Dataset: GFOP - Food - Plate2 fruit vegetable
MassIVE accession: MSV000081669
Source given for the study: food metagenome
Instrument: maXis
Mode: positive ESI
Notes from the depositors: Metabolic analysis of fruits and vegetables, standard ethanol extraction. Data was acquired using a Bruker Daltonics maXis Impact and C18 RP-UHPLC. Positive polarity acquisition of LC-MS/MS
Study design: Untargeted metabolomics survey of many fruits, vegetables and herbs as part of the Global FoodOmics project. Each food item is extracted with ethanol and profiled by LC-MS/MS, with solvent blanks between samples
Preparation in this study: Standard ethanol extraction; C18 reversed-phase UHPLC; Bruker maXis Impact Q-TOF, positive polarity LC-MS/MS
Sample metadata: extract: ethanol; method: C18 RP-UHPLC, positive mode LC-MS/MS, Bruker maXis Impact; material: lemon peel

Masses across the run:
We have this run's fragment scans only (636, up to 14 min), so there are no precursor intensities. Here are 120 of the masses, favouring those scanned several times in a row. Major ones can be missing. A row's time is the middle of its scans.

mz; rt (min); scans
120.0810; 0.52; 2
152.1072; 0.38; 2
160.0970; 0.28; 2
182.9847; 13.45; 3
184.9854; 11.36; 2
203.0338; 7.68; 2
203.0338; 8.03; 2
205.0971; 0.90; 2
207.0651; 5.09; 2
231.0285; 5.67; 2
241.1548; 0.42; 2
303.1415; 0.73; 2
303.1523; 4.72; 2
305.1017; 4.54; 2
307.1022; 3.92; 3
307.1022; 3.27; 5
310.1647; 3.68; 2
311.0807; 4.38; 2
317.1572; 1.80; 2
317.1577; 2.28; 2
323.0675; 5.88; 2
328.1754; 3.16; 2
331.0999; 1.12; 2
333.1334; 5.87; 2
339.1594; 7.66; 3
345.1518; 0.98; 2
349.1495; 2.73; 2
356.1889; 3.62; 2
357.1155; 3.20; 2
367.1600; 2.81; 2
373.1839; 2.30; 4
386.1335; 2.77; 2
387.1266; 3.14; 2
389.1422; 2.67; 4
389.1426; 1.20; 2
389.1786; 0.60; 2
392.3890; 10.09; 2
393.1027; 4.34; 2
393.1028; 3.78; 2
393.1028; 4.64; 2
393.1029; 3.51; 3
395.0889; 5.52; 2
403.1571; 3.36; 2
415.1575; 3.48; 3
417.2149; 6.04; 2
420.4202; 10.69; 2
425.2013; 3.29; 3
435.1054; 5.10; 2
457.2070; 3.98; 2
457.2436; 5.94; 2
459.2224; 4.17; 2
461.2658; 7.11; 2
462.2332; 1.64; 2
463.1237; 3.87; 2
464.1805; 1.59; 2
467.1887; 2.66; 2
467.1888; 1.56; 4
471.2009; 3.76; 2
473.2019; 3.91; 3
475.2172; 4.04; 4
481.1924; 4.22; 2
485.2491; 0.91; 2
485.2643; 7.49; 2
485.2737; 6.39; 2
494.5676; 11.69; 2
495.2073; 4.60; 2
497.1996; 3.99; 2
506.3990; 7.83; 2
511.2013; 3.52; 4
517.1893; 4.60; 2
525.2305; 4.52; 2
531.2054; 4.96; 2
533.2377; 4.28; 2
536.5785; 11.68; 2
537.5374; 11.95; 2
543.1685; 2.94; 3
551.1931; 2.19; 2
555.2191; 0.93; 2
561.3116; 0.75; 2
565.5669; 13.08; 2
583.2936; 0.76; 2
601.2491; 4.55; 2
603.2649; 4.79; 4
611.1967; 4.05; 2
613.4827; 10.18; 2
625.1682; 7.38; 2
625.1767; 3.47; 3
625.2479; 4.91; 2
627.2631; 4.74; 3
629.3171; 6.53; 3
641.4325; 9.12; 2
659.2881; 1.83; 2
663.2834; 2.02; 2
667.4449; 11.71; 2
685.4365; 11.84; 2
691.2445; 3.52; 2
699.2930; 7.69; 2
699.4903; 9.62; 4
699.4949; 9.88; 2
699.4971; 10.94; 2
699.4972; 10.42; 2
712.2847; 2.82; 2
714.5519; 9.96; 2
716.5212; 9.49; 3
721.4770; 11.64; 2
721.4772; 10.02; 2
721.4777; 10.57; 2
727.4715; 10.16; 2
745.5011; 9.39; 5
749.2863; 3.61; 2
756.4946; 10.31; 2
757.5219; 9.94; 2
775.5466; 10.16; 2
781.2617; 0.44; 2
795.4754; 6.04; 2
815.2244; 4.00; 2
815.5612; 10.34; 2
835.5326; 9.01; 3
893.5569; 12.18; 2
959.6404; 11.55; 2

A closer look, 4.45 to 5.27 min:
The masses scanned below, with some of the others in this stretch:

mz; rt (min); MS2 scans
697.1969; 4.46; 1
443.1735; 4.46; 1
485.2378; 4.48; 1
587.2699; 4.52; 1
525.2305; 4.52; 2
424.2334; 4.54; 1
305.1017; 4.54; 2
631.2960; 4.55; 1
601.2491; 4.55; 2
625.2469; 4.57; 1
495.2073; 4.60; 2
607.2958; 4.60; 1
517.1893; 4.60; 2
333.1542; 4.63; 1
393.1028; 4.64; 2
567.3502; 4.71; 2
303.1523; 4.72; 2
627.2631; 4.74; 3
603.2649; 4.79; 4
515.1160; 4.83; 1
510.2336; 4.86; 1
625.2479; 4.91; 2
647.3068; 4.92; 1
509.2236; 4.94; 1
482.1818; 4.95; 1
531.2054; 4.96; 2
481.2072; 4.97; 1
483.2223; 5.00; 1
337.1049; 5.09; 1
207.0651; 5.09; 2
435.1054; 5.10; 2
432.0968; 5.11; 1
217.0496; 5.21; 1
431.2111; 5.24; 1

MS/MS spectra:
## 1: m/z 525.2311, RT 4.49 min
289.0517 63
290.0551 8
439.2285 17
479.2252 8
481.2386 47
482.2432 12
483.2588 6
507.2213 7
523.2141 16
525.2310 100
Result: C24H38NaO11+; most likely C24H38O11 as [M+Na]+. No structure assigned.

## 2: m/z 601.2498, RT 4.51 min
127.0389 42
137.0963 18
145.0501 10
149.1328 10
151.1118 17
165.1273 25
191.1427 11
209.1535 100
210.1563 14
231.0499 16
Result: C28H41O14+; most likely C28H40O14 as [M+H]+. No structure assigned. Confidence 0.94.
Chance of each structure for C28H40O14 [M+H]+:
  CC1=CC(=O)CC(C)(C)C1C=CC(C)OC1OC(COC(=O)CC(=O)O)C(O)C(OC(=O)CC(C)(O)CC(=O)O)C1O (in silico): 11%
  not listed: 89%
Assigned peaks:
  231.0499: C9H11O7+
  209.1535: C13H21O2+
  191.1427: C13H19O+
  165.1273: C11H17O+
  151.1118: C10H15O+
  149.1328: C11H17+
  145.0501: C6H9O4+
  137.0963: C9H13O+
  127.0389: C6H7O3+

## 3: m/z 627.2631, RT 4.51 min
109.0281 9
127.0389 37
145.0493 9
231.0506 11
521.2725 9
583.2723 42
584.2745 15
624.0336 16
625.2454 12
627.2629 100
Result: Mass differences fit CO2 to 583.2723. Fragments with one fitting formula: 145.0493 C6H9O4+, 127.0389 C6H7O3+, 109.0281 C6H5O2+.

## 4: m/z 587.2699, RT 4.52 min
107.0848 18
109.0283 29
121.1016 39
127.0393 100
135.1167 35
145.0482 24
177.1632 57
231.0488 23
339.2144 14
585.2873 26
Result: Best ion formula, uncertain: C28H43O13+. Confidence 0.85.
Assigned peaks:
  231.0488: C9H11O7+
  177.1632: C13H21+
  135.1167: C10H15+
  127.0393: C6H7O3+
  121.1016: C9H13+
  109.0283: C6H5O2+
  107.0848: C8H11+

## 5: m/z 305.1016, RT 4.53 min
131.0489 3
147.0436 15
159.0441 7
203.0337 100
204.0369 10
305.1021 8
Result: Oxypeucedanin, C16H16O6, [M+H]+, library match (level 2). SMILES CC(C)(O)C(O)COc1c2ccoc2cc2oc(=O)ccc12 Isomers are not excluded.
Assigned peaks:
  305.1021: C16H17O6+ (precursor)
  203.0337: C11H7O4+ (*Oc1c2ccoc2cc2oc(=O)ccc12)
  159.0441: C10H7O2+ (C6H10O4 lost)
  147.0436: C9H7O2+ (C7H10O4 lost)
  131.0489: C9H7O+ (C7H10O5 lost)

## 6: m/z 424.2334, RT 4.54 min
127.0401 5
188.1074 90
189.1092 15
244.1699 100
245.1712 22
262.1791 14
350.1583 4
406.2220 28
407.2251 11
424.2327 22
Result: Best ion formula, uncertain: C22H34NO7+. Confidence 0.74.
Assigned peaks:
  424.2327: C22H34NO7+ (precursor)
  406.2220: C22H32NO6+ (H2O lost)
  262.1791: C16H24NO2+ (C6H10O5 lost)
  244.1699: C16H22NO+ (C6H12O6 lost)
  188.1074: C12H14NO+

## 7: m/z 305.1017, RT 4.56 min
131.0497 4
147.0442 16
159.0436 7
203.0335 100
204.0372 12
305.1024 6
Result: Level 2: Oxypeucedanin | C16H16O6 | [M+H]+ | CC(C)(O)C(O)COc1c2ccoc2cc2oc(=O)ccc12. Belongs to Coumarins and derivatives.
Assigned peaks:
  305.1024: C16H17O6+ (precursor)
  203.0335: C11H7O4+ (*Oc1c2ccoc2cc2oc(=O)ccc12)
  159.0436: C10H7O2+ (C6H10O4 lost)
  147.0442: C9H7O2+ (C7H10O4 lost)
  131.0497: C9H7O+ (C7H10O5 lost)

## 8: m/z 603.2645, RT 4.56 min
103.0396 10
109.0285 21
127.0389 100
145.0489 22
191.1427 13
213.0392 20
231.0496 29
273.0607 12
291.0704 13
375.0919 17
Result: C28H43O14+; most likely C28H42O14 as [M+H]+. No structure assigned. Confidence 0.87.
Assigned peaks:
  375.0919: C15H19O11+
  291.0704: C11H15O9+
  273.0607: C11H13O8+
  231.0496: C9H11O7+
  213.0392: C9H9O6+
  191.1427: C13H19O+
  145.0489: C6H9O4+
  127.0389: C6H7O3+
  109.0285: C6H5O2+
  103.0396: C4H7O3+

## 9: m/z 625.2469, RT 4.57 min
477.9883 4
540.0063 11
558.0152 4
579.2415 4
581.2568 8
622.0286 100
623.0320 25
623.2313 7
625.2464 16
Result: Ion formula C28H42NaO14+; adduct and structure open. This ion alone may not settle the call. Much of the strong signal is not assigned to this ion.

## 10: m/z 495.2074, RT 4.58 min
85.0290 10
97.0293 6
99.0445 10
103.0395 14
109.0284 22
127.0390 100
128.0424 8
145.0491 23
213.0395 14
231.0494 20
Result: C21H35O13+; most likely C21H34O13 as [M+H]+. No structure assigned. Confidence 0.98.
Assigned peaks:
  231.0494: C9H11O7+
  213.0395: C9H9O6+
  145.0491: C6H9O4+
  127.0390: C6H7O3+
  109.0284: C6H5O2+
  103.0395: C4H7O3+
  99.0445: C5H7O2+
  97.0293: C5H5O2+
  85.0290: C4H5O2+

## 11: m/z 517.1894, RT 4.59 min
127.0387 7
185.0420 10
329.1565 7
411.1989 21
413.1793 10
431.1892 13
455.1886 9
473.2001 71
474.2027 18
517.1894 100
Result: Elutes with scan 10, and the two masses fit one molecule, C21H34O13, as [M+H]+ there and [M+Na]+ here. That would make the ion C21H34NaO13+.
Assigned peaks:
  517.1894: C21H34NaO13+ (precursor)
  473.2001: C20H34NaO11+ (CO2 lost)
  455.1886: C20H32NaO10+ (CH2O3 lost)
  431.1892: C18H32NaO10+ (C3H2O3 lost)
  411.1989: C19H32NaO8+ (C2H2O5 lost)
  329.1565: C14H26NaO7+ (C7H8O6 lost)
  185.0420: C6H10NaO5+
  127.0387: C6H7O3+

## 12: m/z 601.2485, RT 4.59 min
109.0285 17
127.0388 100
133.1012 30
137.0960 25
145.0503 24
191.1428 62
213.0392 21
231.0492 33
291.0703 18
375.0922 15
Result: C28H41O14+; most likely C28H40O14 as [M+H]+. No structure assigned. Confidence 0.95.
Chance of each structure for C28H40O14 [M+H]+:
  CC1=CC(=O)CC(C)(C)C1C=CC(C)OC1OC(COC(=O)CC(=O)O)C(O)C(OC(=O)CC(C)(O)CC(=O)O)C1O (in silico): 19%
  not listed: 81%
Assigned peaks:
  375.0922: C15H19O11+
  291.0703: C11H15O9+
  231.0492: C9H11O7+
  213.0392: C9H9O6+
  191.1428: C13H19O+
  145.0503: C6H9O4+
  137.0960: C9H13O+
  133.1012: C10H13+
  127.0388: C6H7O3+
  109.0285: C6H5O2+

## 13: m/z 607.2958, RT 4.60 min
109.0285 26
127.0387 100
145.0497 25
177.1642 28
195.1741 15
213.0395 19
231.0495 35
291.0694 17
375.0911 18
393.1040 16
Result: Best ion formula, uncertain: C28H47O14+. Confidence 0.57.
Assigned peaks:
  375.0911: C15H19O11+
  231.0495: C9H11O7+
  213.0395: C9H9O6+
  195.1741: C13H23O+
  177.1642: C13H21+
  145.0497: C6H9O4+
  127.0387: C6H7O3+
  109.0285: C6H5O2+

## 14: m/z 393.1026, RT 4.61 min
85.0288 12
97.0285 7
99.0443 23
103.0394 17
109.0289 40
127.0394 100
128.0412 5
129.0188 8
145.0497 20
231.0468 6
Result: Ion formula C15H21O12+; adduct and structure open. Confidence 0.98.
Assigned peaks:
  145.0497: C6H9O4+
  129.0188: C5H5O4+
  127.0394: C6H7O3+
  109.0289: C6H5O2+
  103.0394: C4H7O3+
  99.0443: C5H7O2+
  97.0285: C5H5O2+
  85.0288: C4H5O2+

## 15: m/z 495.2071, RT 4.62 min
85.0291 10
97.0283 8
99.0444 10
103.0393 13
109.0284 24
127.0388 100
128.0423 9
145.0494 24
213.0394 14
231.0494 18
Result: C21H35O13+; most likely C21H34O13 as [M+H]+. No structure assigned. Confidence 0.98.
Assigned peaks:
  231.0494: C9H11O7+
  213.0394: C9H9O6+
  145.0494: C6H9O4+
  127.0388: C6H7O3+
  109.0284: C6H5O2+
  103.0393: C4H7O3+
  99.0444: C5H7O2+
  97.0283: C5H5O2+
  85.0291: C4H5O2+

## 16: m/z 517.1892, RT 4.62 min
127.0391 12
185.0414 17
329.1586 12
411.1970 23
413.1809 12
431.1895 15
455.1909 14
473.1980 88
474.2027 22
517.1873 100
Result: Elutes with scan 10, and the two masses fit one molecule, C21H34O13, as [M+H]+ there and [M+Na]+ here. So this ion is probably C21H34NaO13+.
Assigned peaks:
  517.1873: C21H34NaO13+ (precursor)
  473.1980: C20H34NaO11+ (CO2 lost)
  431.1895: C18H32NaO10+ (C3H2O3 lost)
  413.1809: C20H29O9+
  329.1586: C16H25O7+ (C5H9NaO6 lost)
  185.0414: C6H10NaO5+
  127.0391: C6H7O3+

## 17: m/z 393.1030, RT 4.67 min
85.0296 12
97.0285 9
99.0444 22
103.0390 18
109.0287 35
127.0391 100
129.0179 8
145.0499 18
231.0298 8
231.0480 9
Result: Ion formula C15H21O12+; adduct and structure open. Confidence 0.98.
Assigned peaks:
  145.0499: C6H9O4+
  129.0179: C5H5O4+
  127.0391: C6H7O3+
  109.0287: C6H5O2+
  103.0390: C4H7O3+
  99.0444: C5H7O2+
  97.0285: C5H5O2+

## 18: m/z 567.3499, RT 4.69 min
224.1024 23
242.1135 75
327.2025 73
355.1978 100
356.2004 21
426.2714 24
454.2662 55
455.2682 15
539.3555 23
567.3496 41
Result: C27H47N6O7+; most likely C27H46N6O7 as [M+H]+. No structure assigned. Confidence 1.00. Likely class: Carboxylic acids and derivatives.
Chance of each structure for C27H46N6O7 [M+H]+:
  Cyclo(glycylleucylvalylleucylprolylseryl), CC(C)CC1N=C(O)C(C(C)C)N=C(O)C(CC(C)C)N=C(O)CN=C(O)C(CO)N=C(O)C2CCCN2C1=O: 9%
  CCC(C)C1NC(=O)CNC(=O)C(CO)NC(=O)C2CCCN2C(=O)C(C(C)CC)NC(=O)C(C(C)C)NC1=O (in silico): 6%
  not listed: 85%
Assigned peaks:
  567.3496: C27H47N6O7+ (precursor)
  539.3555: C26H47N6O6+ (CO lost)
  454.2662: C21H36N5O6+ (C6H11NO lost)
  426.2714: C20H36N5O5+ (C7H11NO2 lost)
  355.1978: C16H27N4O5+
  327.2025: C15H27N4O4+
  242.1135: C10H16N3O4+
  224.1024: C10H14N3O3+

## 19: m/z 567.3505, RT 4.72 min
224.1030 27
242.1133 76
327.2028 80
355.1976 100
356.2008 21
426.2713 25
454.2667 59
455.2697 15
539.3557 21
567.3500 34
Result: C27H47N6O7+; most likely C27H46N6O7 as [M+H]+. No structure assigned. Confidence 1.00. Likely class: Carboxylic acids and derivatives.
Chance of each structure for C27H46N6O7 [M+H]+:
  Cyclo(glycylleucylvalylleucylprolylseryl), CC(C)CC1N=C(O)C(C(C)C)N=C(O)C(CC(C)C)N=C(O)CN=C(O)C(CO)N=C(O)C2CCCN2C1=O: 9%
  CCC(C)C1NC(=O)CNC(=O)C(CO)NC(=O)C2CCCN2C(=O)C(C(C)CC)NC(=O)C(C(C)C)NC1=O (in silico): 6%
  not listed: 85%
Assigned peaks:
  567.3500: C27H47N6O7+ (precursor)
  539.3557: C26H47N6O6+ (CO lost)
  454.2667: C21H36N5O6+ (C6H11NO lost)
  426.2713: C20H36N5O5+ (C7H11NO2 lost)
  355.1976: C16H27N4O5+
  327.2028: C15H27N4O4+
  242.1133: C10H16N3O4+
  224.1030: C10H14N3O3+

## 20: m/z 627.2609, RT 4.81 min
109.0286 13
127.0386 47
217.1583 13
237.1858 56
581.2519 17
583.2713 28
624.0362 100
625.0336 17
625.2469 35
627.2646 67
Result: Mass differences fit CO2 to 583.2713. Fragments with one fitting formula: 127.0386 C6H7O3+, 109.0286 C6H5O2+.

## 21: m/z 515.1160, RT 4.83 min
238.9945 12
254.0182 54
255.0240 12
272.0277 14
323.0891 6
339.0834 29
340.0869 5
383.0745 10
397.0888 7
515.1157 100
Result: Best ion formula, uncertain: C23H24NaO12+. Confidence 0.69.
Assigned peaks:
  515.1157: C23H24NaO12+ (precursor)
  397.0888: C19H18NaO8+ (C4H6O4 lost)
  383.0745: C18H16NaO8+ (C5H8O4 lost)
  339.0834: C17H16NaO6+ (C6H8O6 lost)
  323.0891: C17H16NaO5+ (C6H8O7 lost)
  254.0182: C12H7NaO5+•

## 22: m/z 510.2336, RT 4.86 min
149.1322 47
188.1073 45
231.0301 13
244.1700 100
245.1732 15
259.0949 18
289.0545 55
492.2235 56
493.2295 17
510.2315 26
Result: Best ion formula, uncertain: C25H36NO10+. This ion alone may not settle the call. Confidence 0.76.
Assigned peaks:
  510.2315: C25H36NO10+ (precursor)
  492.2235: C25H34NO9+ (H2O lost)
  289.0545: C11H13O9+
  244.1700: C16H22NO+
  188.1073: C12H14NO+
  149.1322: C11H17+

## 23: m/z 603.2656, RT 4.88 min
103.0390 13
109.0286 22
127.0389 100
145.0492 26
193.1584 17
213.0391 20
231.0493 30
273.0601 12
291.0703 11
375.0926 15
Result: C28H43O14+; most likely C28H42O14 as [M+H]+. No structure assigned. Confidence 0.87.
Assigned peaks:
  375.0926: C15H19O11+
  291.0703: C11H15O9+
  273.0601: C11H13O8+
  231.0493: C9H11O7+
  213.0391: C9H9O6+
  193.1584: C13H21O+
  145.0492: C6H9O4+
  127.0389: C6H7O3+
  109.0286: C6H5O2+
  103.0390: C4H7O3+

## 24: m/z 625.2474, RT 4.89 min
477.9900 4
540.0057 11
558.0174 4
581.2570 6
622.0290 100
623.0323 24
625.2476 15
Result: Ion formula C28H42NaO14+; adduct and structure open. This ion alone may not settle the call. Much of the strong signal is not assigned to this ion.

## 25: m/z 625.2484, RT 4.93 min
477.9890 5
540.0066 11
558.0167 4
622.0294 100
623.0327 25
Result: Ion formula C28H42NaO14+; adduct and structure open. This ion alone may not settle the call. Much of the strong signal is not assigned to this ion.

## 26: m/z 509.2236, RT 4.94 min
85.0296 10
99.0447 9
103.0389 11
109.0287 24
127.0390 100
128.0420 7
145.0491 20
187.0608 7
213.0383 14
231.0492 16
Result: C22H37O13+; most likely C22H36O13 as [M+H]+. No structure assigned. Confidence 0.84.
Assigned peaks:
  231.0492: C9H11O7+
  213.0383: C9H9O6+
  187.0608: C8H11O5+
  145.0491: C6H9O4+
  127.0390: C6H7O3+
  109.0287: C6H5O2+
  103.0389: C4H7O3+
  99.0447: C5H7O2+

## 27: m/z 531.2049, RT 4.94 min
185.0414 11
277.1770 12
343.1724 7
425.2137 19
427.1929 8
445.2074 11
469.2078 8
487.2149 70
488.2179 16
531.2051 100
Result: Appears at about the same time as scan 26, and together they fit one molecule, C22H36O13, as [M+H]+ there and [M+Na]+ here. The ion is then C22H36NaO13+.
Assigned peaks:
  531.2051: C22H36NaO13+ (precursor)
  487.2149: C21H36NaO11+ (CO2 lost)
  445.2074: C21H33O10+ (CH3NaO3 lost)
  427.1929: C19H32NaO9+ (C3H4O4 lost)
  425.2137: C20H34NaO8+ (C2H2O5 lost)
  343.1724: C15H28NaO7+ (C7H8O6 lost)
  277.1770: C15H26NaO3+
  185.0414: C6H10NaO5+

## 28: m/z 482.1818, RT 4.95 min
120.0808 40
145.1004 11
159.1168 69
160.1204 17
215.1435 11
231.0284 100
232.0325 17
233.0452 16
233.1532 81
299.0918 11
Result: Fragments with one fitting formula: 159.1168 C12H15+, 120.0808 C8H10N+.

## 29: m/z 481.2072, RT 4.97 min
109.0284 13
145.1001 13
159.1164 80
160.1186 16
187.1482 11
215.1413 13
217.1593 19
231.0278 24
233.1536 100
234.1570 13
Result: Ion formula C24H33O10+; adduct and structure open. Confidence 0.98.
Assigned peaks:
  233.1536: C15H21O2+
  231.0278: C12H7O5+
  217.1593: C15H21O+
  187.1482: C14H19+
  159.1164: C12H15+
  145.1001: C11H13+
  109.0284: C6H5O2+

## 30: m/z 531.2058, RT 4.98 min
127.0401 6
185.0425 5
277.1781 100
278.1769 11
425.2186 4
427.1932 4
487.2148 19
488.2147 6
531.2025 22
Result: Elutes with scan 26, and the two masses fit one molecule, C22H36O13, as [M+H]+ there and [M+Na]+ here. So this ion is probably C22H36NaO13+.
Assigned peaks:
  531.2025: C22H36NaO13+ (precursor)
  487.2148: C21H36NaO11+ (CO2 lost)
  427.1932: C19H32NaO9+ (C3H4O4 lost)
  277.1781: C15H26NaO3+
  185.0425: C6H10NaO5+

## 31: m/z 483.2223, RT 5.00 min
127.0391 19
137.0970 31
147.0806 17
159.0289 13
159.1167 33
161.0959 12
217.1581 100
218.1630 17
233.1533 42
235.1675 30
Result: Ion formula C24H35O10+; adduct and structure open. Confidence 0.99.
Assigned peaks:
  233.1533: C15H21O2+
  217.1581: C15H21O+
  161.0959: C11H13O+
  159.1167: C12H15+
  159.0289: C6H7O5+
  147.0806: C10H11O+
  127.0391: C6H7O3+

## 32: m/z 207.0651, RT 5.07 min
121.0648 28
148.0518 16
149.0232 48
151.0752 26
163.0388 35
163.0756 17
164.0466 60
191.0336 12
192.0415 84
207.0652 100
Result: Level 2: Citropten | C11H10O4 | [M+H]+ | c1c(OC)cc2oc(=O)ccc2c1OC. (Phenylpropanoids and polyketides / Coumarins and derivatives).
Assigned peaks:
  207.0652: C11H11O4+ (precursor)
  192.0415: C10H8O4+•
  191.0336: C10H7O4+ (CH4 lost)
  164.0466: C9H8O3+•
  163.0756: C10H11O2+ (CO2 lost)
  163.0388: C9H7O3+ (C2H4O lost)
  151.0752: C9H11O2+ (C2O2 lost)
  149.0232: C8H5O3+ (C3H6O lost)
  148.0518: C9H8O2+•
  121.0648: C8H9O+ (C3H2O3 lost)

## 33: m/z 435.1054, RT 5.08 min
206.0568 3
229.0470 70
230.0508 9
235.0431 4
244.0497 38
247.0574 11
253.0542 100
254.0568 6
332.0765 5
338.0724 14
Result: Appears at about the same time as scan 32, and together they fit one molecule, C11H10O4, as [M+H]+ there and [2M+Na]+ here. So this ion is probably C22H20NaO8+.
Assigned peaks:
  247.0574: C11H12NaO5+ (C11H8O3 lost)
  244.0497: C15H9NaO2+•
  229.0470: C11H10NaO4+

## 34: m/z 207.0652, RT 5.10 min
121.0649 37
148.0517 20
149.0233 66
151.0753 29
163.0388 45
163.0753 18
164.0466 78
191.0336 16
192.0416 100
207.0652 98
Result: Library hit: Citropten; C11H10O4; [M+H]+; COc1cc(OC)c2ccc(=O)oc2c1. Regioisomers cannot be ruled out by MS2. Class: Phenylpropanoids and polyketides > Coumarins and derivatives.
Assigned peaks:
  207.0652: C11H11O4+ (precursor)
  192.0416: C10H8O4+•
  191.0336: C10H7O4+ (CH4 lost)
  164.0466: C9H8O3+•
  163.0753: C10H11O2+ (CO2 lost)
  163.0388: C9H7O3+ (C2H4O lost)
  151.0753: C9H11O2+ (C2O2 lost)
  149.0233: C8H5O3+ (C3H6O lost)
  148.0517: C9H8O2+•
  121.0649: C8H9O+ (C3H2O3 lost)

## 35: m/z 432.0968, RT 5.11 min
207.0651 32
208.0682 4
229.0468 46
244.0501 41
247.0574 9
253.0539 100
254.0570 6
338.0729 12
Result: No confident match or formula.

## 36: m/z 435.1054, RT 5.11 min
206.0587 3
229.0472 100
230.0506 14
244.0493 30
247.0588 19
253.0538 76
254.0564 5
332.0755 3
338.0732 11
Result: Comes out with scan 32, and the two masses fit one molecule, C11H10O4, as [M+H]+ there and [2M+Na]+ here. [2M+Na]+ of C11H10O4, probably Citropten, COc1cc(OC)c2ccc(=O)oc2c1. Confidence 0.76. Likely class: Coumarins and derivatives. This ion alone may not settle the call.
Assigned peaks:
  244.0493: C15H9NaO2+•
  229.0472: C11H10NaO4+

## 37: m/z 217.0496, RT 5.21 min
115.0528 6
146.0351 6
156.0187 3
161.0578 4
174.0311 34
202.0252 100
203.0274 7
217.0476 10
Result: C12H8O4, seen as [M+H]+. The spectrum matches Bergapten, COc1c2ccoc2cc2oc(=O)ccc12 (MSI level 2). Alternative with the same formula: Isobergaptene (COc1cc2occc2c2oc(=O)ccc12). Compound class: Phenylpropanoids and polyketides / Coumarins and derivatives.
Assigned peaks:
  217.0476: C12H9O4+ (precursor)
  202.0252: C11H6O4+•
  174.0311: C10H6O3+•

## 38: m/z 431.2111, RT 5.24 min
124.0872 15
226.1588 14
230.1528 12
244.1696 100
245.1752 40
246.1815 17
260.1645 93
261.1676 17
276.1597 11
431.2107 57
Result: C22H31N4O3S+; most likely C22H30N4O3S as [M+H]+. No structure assigned. Confidence 0.93.
Assigned peaks:
  431.2107: C22H31N4O3S+ (precursor)
  276.1597: C16H22NO3+ (C6H9N3S lost)
  260.1645: C16H22NO2+ (C6H9N3OS lost)
  244.1696: C16H22NO+ (C6H9N3O2S lost)
  226.1588: C16H20N+
  124.0872: C6H10N3+

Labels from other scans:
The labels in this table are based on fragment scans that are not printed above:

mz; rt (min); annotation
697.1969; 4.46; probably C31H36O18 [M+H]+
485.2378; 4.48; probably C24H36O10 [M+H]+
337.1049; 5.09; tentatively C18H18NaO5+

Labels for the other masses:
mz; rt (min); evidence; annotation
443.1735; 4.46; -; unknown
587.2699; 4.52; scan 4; tentatively C28H43O13+
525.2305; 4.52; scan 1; probably C24H38O11 [M+Na]+
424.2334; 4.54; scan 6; tentatively C22H34NO7+
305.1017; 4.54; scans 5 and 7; putatively Oxypeucedanin, C16H16O6 [M+H]+
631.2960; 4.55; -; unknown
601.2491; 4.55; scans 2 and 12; probably C28H40O14 [M+H]+
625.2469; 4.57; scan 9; probably C28H42NaO14+ (the spectrum may be mixed)
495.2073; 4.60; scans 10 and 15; probably C21H34O13 [M+H]+
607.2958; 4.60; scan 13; tentatively C28H47O14+
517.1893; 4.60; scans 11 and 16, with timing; probably [M+Na]+ of the molecule that gives 495.2073 (C21H34O13)
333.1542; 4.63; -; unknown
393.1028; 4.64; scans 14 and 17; C15H21O12+
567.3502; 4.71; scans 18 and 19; probably C27H46N6O7 [M+H]+
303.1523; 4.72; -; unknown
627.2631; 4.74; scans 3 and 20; unknown
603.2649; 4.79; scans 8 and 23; probably C28H42O14 [M+H]+
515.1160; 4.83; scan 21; tentatively C23H24NaO12+
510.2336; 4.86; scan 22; tentatively C25H36NO10+
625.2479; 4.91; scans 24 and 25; probably C28H42NaO14+ (the spectrum may be mixed)
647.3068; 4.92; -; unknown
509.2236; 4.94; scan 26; probably C22H36O13 [M+H]+
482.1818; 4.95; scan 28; unknown
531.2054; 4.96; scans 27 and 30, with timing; probably [M+Na]+ of the molecule that gives 509.2236 (C22H36O13)
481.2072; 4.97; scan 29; C24H33O10+
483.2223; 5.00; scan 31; C24H35O10+
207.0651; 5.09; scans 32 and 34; putatively Citropten, C11H10O4 [M+H]+
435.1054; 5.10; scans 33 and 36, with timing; probably [2M+Na]+ of the molecule that gives 207.0651 (putatively Citropten)
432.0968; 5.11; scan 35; unknown
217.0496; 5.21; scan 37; putatively Bergapten or an isomer, C12H8O4 [M+H]+
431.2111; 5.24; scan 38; probably C22H30N4O3S [M+H]+

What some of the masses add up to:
- At 4.60 min, 2 masses probably come from one molecule, C21H34O13: 495.2073 [M+H]+ and 517.1893 [M+Na]+.
- At 4.94 min, 2 masses probably come from one molecule, C22H36O13: 509.2236 [M+H]+ and 531.2054 [M+Na]+.
- At 5.09 min, 2 masses probably come from one molecule, putatively Citropten (C11H10O4): 207.0651 [M+H]+ and 435.1054 [2M+Na]+.